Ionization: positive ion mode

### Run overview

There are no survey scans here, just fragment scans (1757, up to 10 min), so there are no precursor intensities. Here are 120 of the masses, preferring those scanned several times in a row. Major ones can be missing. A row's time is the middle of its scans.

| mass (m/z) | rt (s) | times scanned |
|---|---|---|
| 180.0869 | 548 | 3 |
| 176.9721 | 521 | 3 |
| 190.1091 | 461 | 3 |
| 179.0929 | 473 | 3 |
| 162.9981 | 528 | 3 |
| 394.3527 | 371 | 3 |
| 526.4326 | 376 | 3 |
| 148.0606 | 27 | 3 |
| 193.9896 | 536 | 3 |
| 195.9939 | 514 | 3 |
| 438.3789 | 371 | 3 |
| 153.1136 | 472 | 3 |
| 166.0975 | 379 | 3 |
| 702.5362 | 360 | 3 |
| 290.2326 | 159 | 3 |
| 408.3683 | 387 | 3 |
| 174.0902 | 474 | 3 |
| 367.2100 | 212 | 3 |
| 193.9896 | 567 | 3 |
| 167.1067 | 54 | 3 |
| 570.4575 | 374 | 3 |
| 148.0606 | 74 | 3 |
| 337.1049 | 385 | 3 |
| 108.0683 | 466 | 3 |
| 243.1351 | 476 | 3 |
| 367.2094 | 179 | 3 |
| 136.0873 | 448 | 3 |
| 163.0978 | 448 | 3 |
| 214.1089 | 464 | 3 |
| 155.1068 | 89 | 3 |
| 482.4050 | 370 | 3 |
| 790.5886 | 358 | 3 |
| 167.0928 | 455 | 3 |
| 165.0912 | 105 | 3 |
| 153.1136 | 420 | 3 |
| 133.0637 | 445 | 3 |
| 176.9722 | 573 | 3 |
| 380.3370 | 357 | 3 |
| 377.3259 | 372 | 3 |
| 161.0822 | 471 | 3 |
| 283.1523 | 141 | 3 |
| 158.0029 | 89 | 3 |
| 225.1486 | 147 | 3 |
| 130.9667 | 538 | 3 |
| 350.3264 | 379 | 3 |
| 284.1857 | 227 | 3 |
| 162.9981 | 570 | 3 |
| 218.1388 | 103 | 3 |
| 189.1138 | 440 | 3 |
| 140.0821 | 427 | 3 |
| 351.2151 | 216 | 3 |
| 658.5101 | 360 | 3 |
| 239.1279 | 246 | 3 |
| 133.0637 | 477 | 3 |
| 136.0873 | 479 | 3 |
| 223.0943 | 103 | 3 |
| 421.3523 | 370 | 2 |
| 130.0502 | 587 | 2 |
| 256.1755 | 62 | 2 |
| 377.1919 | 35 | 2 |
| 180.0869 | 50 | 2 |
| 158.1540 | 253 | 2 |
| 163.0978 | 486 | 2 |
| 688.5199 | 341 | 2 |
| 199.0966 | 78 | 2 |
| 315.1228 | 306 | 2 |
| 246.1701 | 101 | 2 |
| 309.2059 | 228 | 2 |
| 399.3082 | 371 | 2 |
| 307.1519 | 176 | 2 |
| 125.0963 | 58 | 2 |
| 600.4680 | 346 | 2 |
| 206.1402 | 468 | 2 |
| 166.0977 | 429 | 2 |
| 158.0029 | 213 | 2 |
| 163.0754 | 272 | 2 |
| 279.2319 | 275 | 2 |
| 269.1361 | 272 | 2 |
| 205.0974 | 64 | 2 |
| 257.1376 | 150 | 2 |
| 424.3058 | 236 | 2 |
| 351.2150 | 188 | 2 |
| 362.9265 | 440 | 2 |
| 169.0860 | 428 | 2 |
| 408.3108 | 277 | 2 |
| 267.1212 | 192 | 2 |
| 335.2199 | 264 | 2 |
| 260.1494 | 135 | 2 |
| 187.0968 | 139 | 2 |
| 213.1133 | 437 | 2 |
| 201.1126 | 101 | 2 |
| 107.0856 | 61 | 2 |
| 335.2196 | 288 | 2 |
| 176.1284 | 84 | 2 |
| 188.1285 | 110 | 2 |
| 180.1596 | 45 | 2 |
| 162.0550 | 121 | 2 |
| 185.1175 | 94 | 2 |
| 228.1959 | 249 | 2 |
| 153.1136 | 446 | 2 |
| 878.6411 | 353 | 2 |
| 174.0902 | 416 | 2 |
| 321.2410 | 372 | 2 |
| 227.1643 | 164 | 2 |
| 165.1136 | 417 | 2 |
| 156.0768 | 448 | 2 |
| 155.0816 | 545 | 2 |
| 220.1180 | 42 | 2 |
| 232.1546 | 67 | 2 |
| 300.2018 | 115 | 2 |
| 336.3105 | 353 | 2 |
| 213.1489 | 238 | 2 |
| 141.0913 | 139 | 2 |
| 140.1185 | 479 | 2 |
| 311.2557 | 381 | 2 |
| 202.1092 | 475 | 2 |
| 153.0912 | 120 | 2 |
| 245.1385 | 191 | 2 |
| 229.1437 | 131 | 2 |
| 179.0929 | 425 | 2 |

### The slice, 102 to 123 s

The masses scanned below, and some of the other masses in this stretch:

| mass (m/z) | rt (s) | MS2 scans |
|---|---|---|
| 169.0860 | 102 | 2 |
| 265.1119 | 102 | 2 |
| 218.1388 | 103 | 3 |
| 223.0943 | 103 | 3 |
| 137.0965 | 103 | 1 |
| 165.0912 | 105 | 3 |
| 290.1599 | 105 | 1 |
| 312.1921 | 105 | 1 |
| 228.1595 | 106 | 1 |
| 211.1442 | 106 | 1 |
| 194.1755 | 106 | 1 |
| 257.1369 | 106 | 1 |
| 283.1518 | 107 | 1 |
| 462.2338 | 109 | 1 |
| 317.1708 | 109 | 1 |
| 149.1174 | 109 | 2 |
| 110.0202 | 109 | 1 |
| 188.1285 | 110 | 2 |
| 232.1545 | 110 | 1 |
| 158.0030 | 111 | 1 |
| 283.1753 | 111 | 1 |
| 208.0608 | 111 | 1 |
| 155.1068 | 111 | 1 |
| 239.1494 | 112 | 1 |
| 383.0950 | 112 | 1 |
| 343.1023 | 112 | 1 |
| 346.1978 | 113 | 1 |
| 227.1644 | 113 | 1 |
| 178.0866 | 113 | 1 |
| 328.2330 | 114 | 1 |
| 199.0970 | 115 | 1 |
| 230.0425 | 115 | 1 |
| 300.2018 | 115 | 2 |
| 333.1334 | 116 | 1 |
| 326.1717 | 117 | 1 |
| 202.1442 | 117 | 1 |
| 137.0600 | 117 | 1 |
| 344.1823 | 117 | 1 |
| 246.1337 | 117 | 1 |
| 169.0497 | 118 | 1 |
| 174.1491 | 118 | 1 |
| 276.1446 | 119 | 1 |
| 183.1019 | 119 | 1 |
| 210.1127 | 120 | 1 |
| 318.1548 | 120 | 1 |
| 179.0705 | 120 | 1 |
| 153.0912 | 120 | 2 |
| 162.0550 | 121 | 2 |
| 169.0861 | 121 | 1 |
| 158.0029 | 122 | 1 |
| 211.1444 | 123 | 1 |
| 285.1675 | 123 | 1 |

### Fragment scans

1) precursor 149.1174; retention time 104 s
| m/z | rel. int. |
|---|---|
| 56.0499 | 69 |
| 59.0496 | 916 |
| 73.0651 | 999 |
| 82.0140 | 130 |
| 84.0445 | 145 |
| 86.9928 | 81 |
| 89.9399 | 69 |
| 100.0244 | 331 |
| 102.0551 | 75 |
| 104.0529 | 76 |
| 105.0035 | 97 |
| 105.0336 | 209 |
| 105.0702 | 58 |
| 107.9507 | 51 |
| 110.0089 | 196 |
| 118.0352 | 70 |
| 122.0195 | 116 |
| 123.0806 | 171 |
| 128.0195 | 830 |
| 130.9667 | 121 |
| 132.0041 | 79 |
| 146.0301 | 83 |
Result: C7H17O3+; most likely C7H16O3 as [M+H]+. No structure assigned.

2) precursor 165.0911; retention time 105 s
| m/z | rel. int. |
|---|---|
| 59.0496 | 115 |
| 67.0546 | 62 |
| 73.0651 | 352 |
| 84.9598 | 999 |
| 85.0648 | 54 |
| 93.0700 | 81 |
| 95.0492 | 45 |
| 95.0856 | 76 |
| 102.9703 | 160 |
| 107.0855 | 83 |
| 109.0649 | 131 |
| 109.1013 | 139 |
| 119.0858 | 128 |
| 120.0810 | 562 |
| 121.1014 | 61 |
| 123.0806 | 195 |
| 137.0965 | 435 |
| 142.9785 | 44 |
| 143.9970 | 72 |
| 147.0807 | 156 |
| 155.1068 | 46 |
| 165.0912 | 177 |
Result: Neutral losses: H2O to 147.0807, CO to 137.0965, C2H2O to 123.0806, CH2O2 to 119.0858. Small ions: 137.0965 C9H13O+, 123.0806 C8H11O+, 121.1014 C9H13+, 120.0810 C8H10N+, 119.0858 C9H11+, 109.1013 C8H13+, 109.0649 C7H9O+, 107.0855 C8H11+, 95.0856 C7H11+, 93.0700 C7H9+, 85.0648 C5H9O+, 73.0651 C4H9O+, 67.0546 C5H7+, 59.0496 C3H7O+. Possible markers: 120.0810 (phenylalanine immonium).

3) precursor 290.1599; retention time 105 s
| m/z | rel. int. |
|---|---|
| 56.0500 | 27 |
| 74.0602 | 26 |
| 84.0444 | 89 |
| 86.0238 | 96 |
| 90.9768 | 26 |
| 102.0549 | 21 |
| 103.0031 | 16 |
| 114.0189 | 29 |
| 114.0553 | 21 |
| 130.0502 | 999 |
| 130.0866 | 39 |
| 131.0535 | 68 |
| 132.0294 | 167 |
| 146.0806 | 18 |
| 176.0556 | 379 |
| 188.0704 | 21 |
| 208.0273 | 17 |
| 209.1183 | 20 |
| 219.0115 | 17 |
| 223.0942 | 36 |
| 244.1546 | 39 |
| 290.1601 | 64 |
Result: C13H24NO6+; most likely C13H23NO6 as [M+H]+. No structure assigned.
Peak formulas, by exact mass:
  84.0444 C4H6NO+
  86.0238 C3H4NO2+
  130.0502 C5H8NO3+
  132.0294 C4H6NO4+
  176.0556 C6H10NO5+
  290.1601 C13H24NO6+ precursor

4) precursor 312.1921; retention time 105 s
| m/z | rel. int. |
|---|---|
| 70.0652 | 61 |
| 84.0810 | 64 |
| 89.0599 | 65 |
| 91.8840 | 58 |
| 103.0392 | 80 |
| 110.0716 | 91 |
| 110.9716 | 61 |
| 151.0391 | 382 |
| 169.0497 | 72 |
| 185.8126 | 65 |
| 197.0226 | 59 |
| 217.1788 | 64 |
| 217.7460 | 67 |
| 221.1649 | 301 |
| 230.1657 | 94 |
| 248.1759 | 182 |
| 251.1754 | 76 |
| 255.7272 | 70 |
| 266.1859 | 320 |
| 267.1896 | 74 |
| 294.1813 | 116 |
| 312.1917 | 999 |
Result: Ion formula probably C15H26N3O4+.
Peak formulas, by exact mass:
  70.0652 C4H8N+
  84.0810 C5H10N+
  103.0392 C4H7O3+
  110.0716 C5H8N3+
  151.0391 C8H7O3+
  169.0497 C8H9O4+
  221.1649 C13H21N2O+
  230.1657 C14H20N3+
  248.1759 C14H22N3O+
  251.1754 C14H23N2O2+
  266.1859 C14H24N3O2+
  294.1813 C15H24N3O3+
  312.1917 C15H26N3O4+ precursor

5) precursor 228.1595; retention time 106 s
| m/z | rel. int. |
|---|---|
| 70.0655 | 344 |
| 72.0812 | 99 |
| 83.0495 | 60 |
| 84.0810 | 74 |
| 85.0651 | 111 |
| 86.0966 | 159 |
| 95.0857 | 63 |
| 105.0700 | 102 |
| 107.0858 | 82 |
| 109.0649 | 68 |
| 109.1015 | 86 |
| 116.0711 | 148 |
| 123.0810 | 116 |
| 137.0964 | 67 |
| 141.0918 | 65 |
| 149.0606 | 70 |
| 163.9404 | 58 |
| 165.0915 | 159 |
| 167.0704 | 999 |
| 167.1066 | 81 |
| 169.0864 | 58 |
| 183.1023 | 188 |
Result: Composition C12H22NO3+; not identified further.
Peak formulas, by exact mass:
  83.0495 C5H7O+
  85.0651 C5H9O+
  95.0857 C7H11+
  105.0700 C8H9+
  107.0858 C8H11+
  109.0649 C7H9O+
  109.1015 C8H13+
  123.0810 C8H11O+
  137.0964 C9H13O+
  141.0918 C8H13O2+
  165.0915 C10H13O2+
  167.1066 C10H15O2+
  169.0864 C9H13O3+
  183.1023 C10H15O3+

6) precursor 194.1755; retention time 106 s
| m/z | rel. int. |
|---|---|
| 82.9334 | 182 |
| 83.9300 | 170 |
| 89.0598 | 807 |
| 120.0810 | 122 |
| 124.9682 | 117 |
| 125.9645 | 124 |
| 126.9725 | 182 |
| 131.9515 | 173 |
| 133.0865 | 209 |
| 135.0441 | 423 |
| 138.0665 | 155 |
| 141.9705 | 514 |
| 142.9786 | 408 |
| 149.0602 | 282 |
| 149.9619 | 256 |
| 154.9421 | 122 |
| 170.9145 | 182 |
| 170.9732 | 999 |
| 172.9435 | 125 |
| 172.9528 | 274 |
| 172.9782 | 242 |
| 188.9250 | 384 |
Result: Unknown.

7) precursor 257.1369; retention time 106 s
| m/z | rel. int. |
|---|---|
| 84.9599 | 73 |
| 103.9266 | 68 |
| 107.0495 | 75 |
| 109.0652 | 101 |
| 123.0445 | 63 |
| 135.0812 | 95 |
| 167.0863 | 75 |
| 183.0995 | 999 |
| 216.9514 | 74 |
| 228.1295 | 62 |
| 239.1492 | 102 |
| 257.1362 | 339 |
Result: C11H22NaO5+; most likely C11H22O5 as [M+Na]+. No structure assigned. This scan alone may not settle the call.
Peak formulas, by exact mass:
  107.0495 C7H7O+
  109.0652 C7H9O+
  123.0445 C7H7O2+
  135.0812 C9H11O+
  183.0995 C8H16NaO3+
  257.1362 C11H22NaO5+ precursor

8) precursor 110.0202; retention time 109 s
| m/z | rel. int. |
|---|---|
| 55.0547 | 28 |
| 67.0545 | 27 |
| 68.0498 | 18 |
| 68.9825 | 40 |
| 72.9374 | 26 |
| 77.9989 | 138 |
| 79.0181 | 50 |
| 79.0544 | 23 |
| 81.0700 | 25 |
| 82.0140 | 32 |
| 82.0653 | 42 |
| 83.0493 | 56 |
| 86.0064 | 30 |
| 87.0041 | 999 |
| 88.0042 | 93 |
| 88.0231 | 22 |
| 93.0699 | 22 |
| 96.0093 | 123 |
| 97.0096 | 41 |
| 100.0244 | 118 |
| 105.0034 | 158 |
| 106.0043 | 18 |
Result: Reads as inorganic or metal-containing ion.

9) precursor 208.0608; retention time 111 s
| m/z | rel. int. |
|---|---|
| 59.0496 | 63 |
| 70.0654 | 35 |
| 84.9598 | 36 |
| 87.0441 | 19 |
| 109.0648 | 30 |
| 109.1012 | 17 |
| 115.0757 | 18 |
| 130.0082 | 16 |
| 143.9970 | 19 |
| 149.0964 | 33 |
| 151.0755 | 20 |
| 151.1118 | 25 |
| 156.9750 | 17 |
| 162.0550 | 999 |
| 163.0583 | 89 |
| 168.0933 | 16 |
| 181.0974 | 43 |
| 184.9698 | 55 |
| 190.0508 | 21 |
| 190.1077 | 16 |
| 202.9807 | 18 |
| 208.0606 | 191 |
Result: C10H10NO4+; most likely C10H9NO4 as [M+H]+. No structure assigned.
Peak formulas, by exact mass:
  162.0550 C9H8NO2+
  208.0606 C10H10NO4+ precursor

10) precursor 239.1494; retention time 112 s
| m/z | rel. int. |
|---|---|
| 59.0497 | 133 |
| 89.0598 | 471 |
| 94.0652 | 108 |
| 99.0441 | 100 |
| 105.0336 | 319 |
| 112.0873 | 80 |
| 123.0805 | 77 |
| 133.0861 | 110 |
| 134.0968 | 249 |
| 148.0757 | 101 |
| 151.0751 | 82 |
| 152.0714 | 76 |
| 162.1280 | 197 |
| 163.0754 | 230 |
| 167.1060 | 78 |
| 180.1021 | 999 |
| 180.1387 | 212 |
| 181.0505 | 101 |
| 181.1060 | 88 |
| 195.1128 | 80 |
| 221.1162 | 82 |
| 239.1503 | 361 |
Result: Ion formula probably C10H23O6+. May be an in-source fragment. Some main peaks are unassigned, so the spectrum may be mixed.

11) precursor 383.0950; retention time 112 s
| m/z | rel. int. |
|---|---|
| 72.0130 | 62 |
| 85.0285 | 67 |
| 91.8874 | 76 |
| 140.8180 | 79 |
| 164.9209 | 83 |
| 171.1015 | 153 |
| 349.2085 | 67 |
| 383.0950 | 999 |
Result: Ion formula probably C15H20NaO10+. This scan alone may not settle the call.

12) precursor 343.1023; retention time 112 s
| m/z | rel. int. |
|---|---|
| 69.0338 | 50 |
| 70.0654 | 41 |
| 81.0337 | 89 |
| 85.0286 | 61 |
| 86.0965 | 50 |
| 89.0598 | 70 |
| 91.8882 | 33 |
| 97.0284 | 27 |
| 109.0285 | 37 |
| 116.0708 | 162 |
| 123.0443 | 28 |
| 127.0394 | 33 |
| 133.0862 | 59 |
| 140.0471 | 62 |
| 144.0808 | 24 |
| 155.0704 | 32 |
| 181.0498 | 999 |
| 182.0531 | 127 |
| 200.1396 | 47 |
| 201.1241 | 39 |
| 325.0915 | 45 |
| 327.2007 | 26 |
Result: Tentatively COc1cc(C(=O)OCC2OC(O)C(O)C(O)C2O)cc(OC)c1O or a related isomer (C15H20O10, [M+H-H2O]+).
Peak formulas, by exact mass:
  69.0338 C4H5O+
  81.0337 C5H5O+
  85.0286 C4H5O2+
  89.0598 C4H9O2+
  133.0862 C6H13O3+
  181.0498 C9H9O4+
  325.0915 C15H17O8+
Chance of each structure:
  COc1cc(C(=O)OCC2OC(O)C(O)C(O)C2O)cc(OC)c1O as [M+H-H2O]+, p=0.38
  Benzoic acid + 1O, 2MeO, O-Hex, COc1cc(C(=O)OC2OC(CO)C(O)C(O)C2O)cc(OC)c1O as [M+H-H2O]+, p=0.04
  COc1cc2cc(OC)c1OC1OC(COC2=O)C(O)C(O)C1O as [M+H]+, p=0.03
  other, p=0.55

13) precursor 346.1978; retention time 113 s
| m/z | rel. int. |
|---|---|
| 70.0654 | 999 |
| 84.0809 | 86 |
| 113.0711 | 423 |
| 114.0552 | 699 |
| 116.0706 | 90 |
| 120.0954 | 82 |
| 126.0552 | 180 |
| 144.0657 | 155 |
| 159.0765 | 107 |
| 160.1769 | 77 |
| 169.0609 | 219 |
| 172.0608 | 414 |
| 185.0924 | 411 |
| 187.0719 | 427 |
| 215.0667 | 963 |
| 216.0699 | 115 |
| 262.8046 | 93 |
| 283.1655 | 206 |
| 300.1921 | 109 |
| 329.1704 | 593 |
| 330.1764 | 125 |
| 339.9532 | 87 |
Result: C15H28N3O6+; most likely C15H27N3O6 as [M+H]+. No structure assigned.
Peak formulas, by exact mass:
  70.0654 C4H8N+
  84.0809 C5H10N+
  113.0711 C5H9N2O+
  114.0552 C5H8NO2+
  116.0706 C5H10NO2+
  126.0552 C6H8NO2+
  144.0657 C6H10NO3+
  159.0765 C6H11N2O3+
  169.0609 C7H9N2O3+
  172.0608 C7H10NO4+
  185.0924 C8H13N2O3+
  187.0719 C7H11N2O4+
  215.0667 C8H11N2O5+
  283.1655 C14H23N2O4+
  300.1921 C14H26N3O4+
  329.1704 C15H25N2O6+

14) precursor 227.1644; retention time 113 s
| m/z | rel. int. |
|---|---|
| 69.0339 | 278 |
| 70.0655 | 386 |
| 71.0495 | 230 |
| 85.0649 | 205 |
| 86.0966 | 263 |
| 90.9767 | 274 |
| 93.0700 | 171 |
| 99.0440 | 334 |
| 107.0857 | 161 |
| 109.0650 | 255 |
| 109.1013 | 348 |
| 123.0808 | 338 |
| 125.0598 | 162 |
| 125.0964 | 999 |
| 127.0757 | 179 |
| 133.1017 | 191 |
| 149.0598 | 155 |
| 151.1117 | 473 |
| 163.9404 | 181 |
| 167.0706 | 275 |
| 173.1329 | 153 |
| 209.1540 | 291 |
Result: Neutral losses: H2O to 209.1540, 3 H2O to 173.1329. Small ions: 151.1117 C10H15O+, 127.0757 C7H11O2+, 125.0964 C8H13O+, 125.0598 C7H9O2+, 123.0808 C8H11O+, 109.1013 C8H13+, 109.0650 C7H9O+, 107.0857 C8H11+, 99.0440 C5H7O2+, 93.0700 C7H9+, 85.0649 C5H9O+, 71.0495 C4H7O+, 69.0339 C4H5O+.

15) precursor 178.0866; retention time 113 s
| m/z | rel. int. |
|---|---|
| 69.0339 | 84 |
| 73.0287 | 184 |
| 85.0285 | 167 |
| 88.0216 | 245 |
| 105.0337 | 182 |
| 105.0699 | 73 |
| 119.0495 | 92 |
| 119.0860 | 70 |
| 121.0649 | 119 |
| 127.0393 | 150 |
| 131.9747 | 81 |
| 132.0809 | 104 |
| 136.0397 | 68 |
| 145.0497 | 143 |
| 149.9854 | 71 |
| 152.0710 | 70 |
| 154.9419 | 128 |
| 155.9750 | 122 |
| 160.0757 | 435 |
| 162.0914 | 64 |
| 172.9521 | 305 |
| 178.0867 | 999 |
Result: Neutral losses: H2O to 160.0757, C3H6 to 136.0397, CH2O2 to 132.0809. Small ions: 152.0710 C8H10NO2+, 132.0809 C9H10N+, 121.0649 C8H9O+, 119.0860 C9H11+, 105.0699 C8H9+, 85.0285 C4H5O2+, 73.0287 C3H5O2+, 69.0339 C4H5O+.

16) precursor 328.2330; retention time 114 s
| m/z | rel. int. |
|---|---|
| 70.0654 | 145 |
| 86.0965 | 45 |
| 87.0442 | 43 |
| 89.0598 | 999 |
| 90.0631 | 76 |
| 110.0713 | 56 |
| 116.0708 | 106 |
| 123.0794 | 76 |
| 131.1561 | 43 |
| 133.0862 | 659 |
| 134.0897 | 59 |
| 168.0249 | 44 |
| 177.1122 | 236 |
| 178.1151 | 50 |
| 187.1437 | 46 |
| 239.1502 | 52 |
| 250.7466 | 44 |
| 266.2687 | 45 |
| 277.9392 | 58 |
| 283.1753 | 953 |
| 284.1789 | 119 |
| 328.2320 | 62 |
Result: Tentatively CCOCCOCCOCCOCCOCCOCCO (C14H30O7, [M+NH4]+).
Peak formulas, by exact mass:
  87.0442 C4H7O2+
  89.0598 C4H9O2+
  133.0862 C6H13O3+
  177.1122 C8H17O4+
  283.1753 C12H27O7+
  328.2320 C14H34NO7+ precursor
Chance of each structure for C14H30O7 [M+NH4]+:
  CCOCCOCCOCCOCCOCCOCCO, p=0.60
  other, p=0.40

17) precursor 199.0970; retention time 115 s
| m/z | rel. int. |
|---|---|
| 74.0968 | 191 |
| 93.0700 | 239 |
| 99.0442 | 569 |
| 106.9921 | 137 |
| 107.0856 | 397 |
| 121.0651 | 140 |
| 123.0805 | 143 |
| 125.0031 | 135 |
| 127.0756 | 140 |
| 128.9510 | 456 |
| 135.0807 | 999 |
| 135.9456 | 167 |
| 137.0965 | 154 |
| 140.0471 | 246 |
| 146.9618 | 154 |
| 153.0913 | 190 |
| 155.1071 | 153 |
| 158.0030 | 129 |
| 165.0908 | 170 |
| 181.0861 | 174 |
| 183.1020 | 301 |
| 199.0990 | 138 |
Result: Composition C10H15O4+; not identified further. This scan alone may not settle the call.
Peak formulas, by exact mass:
  93.0700 C7H9+
  99.0442 C5H7O2+
  107.0856 C8H11+
  121.0651 C8H9O+
  123.0805 C8H11O+
  127.0756 C7H11O2+
  135.0807 C9H11O+
  137.0965 C9H13O+
  140.0471 C7H8O3+•
  153.0913 C9H13O2+
  155.1071 C9H15O2+
  181.0861 C10H13O3+
  199.0990 C10H15O4+ precursor

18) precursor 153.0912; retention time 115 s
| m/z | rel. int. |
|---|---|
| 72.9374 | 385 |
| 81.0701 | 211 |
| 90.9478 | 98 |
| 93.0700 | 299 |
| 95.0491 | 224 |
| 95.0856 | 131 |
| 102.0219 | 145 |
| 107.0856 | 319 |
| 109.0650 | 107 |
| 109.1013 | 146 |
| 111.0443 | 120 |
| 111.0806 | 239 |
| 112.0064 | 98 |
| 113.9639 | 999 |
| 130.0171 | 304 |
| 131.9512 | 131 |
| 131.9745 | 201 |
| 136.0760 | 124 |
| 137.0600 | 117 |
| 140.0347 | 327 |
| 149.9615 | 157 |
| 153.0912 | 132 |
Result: C9H13O2+; most likely C9H12O2 as [M+H]+. No structure assigned. Some main peaks are unassigned, so the spectrum may be mixed.

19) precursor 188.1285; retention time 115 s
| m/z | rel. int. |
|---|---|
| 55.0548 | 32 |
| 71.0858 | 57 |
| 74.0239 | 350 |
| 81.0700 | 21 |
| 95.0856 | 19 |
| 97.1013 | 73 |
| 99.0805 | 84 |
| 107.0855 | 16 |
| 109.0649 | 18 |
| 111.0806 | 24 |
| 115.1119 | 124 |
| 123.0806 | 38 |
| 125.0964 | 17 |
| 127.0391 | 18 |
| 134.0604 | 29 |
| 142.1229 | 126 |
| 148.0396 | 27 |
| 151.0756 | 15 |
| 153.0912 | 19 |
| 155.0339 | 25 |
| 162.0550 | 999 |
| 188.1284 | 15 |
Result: Composition C9H18NO3+; not identified further. Some main peaks are unassigned, so the spectrum may be mixed.

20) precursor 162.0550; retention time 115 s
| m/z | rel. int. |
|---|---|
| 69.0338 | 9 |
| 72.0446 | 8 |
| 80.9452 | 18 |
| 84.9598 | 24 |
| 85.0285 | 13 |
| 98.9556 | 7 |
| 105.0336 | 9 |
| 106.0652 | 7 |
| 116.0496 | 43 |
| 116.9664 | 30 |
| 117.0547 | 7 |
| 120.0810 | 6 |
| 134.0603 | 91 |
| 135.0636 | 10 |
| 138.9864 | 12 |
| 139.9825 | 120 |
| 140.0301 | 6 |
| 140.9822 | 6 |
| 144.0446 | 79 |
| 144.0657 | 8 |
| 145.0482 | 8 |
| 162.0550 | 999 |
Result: Composition C9H8NO2+; not identified further. May be an in-source fragment.
Peak formulas, by exact mass:
  69.0338 C4H5O+
  85.0285 C4H5O2+
  105.0336 C7H5O+
  106.0652 C7H8N+
  116.0496 C8H6N+
  134.0603 C8H8NO+
  144.0446 C9H6NO+
  162.0550 C9H8NO2+ precursor

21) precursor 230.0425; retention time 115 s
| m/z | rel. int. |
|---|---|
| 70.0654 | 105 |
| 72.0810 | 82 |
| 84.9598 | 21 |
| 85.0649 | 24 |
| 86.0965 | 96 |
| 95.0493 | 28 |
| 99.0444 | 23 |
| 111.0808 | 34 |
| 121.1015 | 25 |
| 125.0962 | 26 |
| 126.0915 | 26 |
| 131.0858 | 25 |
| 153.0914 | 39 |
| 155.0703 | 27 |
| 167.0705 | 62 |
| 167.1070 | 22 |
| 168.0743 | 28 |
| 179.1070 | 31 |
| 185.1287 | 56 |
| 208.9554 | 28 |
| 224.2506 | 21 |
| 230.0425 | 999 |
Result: Comes out with scan 9, and together they fit one molecule, C10H9NO4, as [M+H]+ there and [M+Na]+ here. The ion is then C10H9NNaO4+.

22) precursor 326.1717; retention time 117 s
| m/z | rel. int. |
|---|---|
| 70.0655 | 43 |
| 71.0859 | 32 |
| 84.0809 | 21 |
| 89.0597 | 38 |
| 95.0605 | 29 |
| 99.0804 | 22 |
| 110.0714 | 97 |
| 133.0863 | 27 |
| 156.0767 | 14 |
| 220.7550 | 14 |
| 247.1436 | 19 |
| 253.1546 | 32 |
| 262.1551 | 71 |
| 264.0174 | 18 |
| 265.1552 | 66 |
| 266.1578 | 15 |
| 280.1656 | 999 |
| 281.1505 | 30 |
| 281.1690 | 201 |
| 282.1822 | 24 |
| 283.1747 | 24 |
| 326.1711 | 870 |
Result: C15H24N3O5+; most likely C15H23N3O5 as [M+H]+. No structure assigned. Likely class: Carboxylic acids and derivatives.
Peak formulas, by exact mass:
  70.0655 C4H8N+
  110.0714 C5H8N3+
  262.1551 C14H20N3O2+
  265.1552 C14H21N2O3+
  280.1656 C14H22N3O3+
  326.1711 C15H24N3O5+ precursor
Chance of each structure for C15H23N3O5 [M+H]+:
  O=C(O)CCCCCCCC(=O)NC(Cc1cnc[nH]1)C(=O)O (in silico), p=0.20
  other, p=0.80

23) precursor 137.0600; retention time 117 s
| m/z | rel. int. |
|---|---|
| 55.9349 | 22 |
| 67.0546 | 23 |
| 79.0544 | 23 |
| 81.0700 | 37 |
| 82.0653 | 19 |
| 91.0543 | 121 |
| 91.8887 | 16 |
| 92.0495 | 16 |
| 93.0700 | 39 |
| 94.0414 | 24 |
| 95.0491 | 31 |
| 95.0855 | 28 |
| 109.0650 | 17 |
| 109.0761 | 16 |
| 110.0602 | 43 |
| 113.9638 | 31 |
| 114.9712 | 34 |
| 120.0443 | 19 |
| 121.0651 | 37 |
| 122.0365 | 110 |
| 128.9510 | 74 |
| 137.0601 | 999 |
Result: Composition C8H9O2+; not identified further. May be an in-source fragment.

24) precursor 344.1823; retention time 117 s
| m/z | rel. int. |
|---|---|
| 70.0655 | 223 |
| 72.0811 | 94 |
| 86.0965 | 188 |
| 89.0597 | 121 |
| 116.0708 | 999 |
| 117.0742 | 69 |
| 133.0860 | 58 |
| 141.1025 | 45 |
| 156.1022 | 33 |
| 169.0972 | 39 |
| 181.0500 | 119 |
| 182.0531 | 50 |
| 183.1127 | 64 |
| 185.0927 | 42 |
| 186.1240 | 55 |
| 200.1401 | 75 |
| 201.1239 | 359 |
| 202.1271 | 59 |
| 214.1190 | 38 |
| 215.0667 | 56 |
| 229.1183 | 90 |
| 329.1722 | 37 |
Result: Tentatively Asp-Ile-Pro, CCC(C)C(NC(=O)C(N)CC(=O)O)C(=O)N1CCCC1C(=O)O or a related isomer (C15H25N3O6, [M+H]+).
Peak formulas, by exact mass:
  70.0655 C4H8N+
  72.0811 C4H10N+
  86.0965 C5H12N+
  89.0597 C4H9O2+
  116.0708 C5H10NO2+
  133.0860 C6H13O3+
  141.1025 C7H13N2O+
  181.0500 C9H9O4+
  183.1127 C9H15N2O2+
  185.0927 C8H13N2O3+
  186.1240 C8H16N3O2+
  200.1401 C9H18N3O2+
  201.1239 C9H17N2O3+
  215.0667 C8H11N2O5+
  229.1183 C10H17N2O4+

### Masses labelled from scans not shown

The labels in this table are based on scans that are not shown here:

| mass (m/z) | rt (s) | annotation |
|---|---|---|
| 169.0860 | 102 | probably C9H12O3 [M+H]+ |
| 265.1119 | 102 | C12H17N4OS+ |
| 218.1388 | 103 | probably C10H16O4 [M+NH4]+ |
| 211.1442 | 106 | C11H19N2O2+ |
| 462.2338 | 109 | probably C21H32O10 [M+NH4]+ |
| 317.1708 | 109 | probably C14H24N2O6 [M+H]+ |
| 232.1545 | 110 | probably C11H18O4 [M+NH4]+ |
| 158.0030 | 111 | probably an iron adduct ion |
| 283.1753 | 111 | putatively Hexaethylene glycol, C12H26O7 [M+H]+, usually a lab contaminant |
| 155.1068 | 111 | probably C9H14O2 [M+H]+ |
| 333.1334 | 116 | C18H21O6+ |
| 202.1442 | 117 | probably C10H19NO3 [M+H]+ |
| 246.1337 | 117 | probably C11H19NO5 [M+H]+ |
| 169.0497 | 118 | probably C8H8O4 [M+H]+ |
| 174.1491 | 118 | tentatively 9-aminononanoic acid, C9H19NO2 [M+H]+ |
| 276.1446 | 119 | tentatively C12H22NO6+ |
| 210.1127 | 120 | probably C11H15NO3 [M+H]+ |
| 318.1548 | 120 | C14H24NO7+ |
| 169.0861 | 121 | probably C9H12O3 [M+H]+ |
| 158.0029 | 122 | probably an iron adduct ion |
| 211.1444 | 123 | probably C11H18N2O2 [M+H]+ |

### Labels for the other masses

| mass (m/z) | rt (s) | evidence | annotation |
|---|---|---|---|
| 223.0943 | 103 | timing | probably [M+Na]+ of the molecule that gives 218.1388 (C10H16O4) |
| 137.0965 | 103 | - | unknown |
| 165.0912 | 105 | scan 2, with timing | probably [M+H-2H2O]+ of the molecule that gives 218.1388 (C10H16O4) |
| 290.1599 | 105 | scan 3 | probably C13H23NO6 [M+H]+ |
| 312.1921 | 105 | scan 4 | tentatively C15H26N3O4+ |
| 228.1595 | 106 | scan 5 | C12H22NO3+ |
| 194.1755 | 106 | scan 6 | unknown |
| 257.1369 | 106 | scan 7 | probably C11H22O5 [M+Na]+ |
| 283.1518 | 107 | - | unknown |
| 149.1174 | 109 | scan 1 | probably C7H16O3 [M+H]+ |
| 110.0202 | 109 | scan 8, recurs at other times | probably an inorganic or metal-containing ion (perhaps background, or a peak's tail) |
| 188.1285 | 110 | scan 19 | probably C9H18NO3+ (the spectrum may be mixed) |
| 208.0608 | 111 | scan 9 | probably C10H9NO4 [M+H]+ |
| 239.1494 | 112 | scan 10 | tentatively C10H23O6+ (the spectrum may be mixed) |
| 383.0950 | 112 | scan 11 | tentatively C15H20NaO10+ |
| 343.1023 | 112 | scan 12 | tentatively COc1cc(C(=O)OCC2OC(O)C(O)C(O)C2O)cc(OC)c1O or an isomer, C15H20O10 [M+H-H2O]+ |
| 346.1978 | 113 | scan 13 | probably C15H27N3O6 [M+H]+ |
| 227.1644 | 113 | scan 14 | unknown |
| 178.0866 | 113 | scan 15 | unknown |
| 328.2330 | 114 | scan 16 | tentatively CCOCCOCCOCCOCCOCCOCCO, C14H30O7 [M+NH4]+, usually a lab contaminant |
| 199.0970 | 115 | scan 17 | probably C10H15O4+ |
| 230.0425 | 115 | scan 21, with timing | probably [M+Na]+ of the molecule that gives 208.0608 (C10H9NO4) |
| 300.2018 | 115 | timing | probably [M+NH4]+ of the molecule that gives 283.1753 (putatively Hexaethylene glycol), usually a lab contaminant |
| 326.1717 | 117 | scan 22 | probably C15H23N3O5 [M+H]+ |
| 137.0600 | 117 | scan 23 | probably C8H9O2+ |
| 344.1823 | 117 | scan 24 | tentatively Asp-Ile-Pro or an isomer, C15H25N3O6 [M+H]+ |
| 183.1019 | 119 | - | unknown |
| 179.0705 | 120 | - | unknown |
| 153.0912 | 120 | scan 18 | probably C9H12O2 [M+H]+ (the spectrum may be mixed) |
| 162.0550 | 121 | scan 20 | C9H8NO2+ |
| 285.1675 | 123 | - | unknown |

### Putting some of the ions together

- At 103 s, 3 masses probably come from one molecule, C10H16O4: 218.1388 [M+NH4]+, 223.0943 [M+Na]+ and 165.0912 [M+H-2H2O]+.
- At 111 s, 2 masses probably come from one molecule, putatively Hexaethylene glycol (C12H26O7), usually a lab contaminant: 283.1753 [M+H]+ and 300.2018 [M+NH4]+.
- At 111 s, 2 masses probably come from one molecule, C10H9NO4: 208.0608 [M+H]+ and 230.0425 [M+Na]+.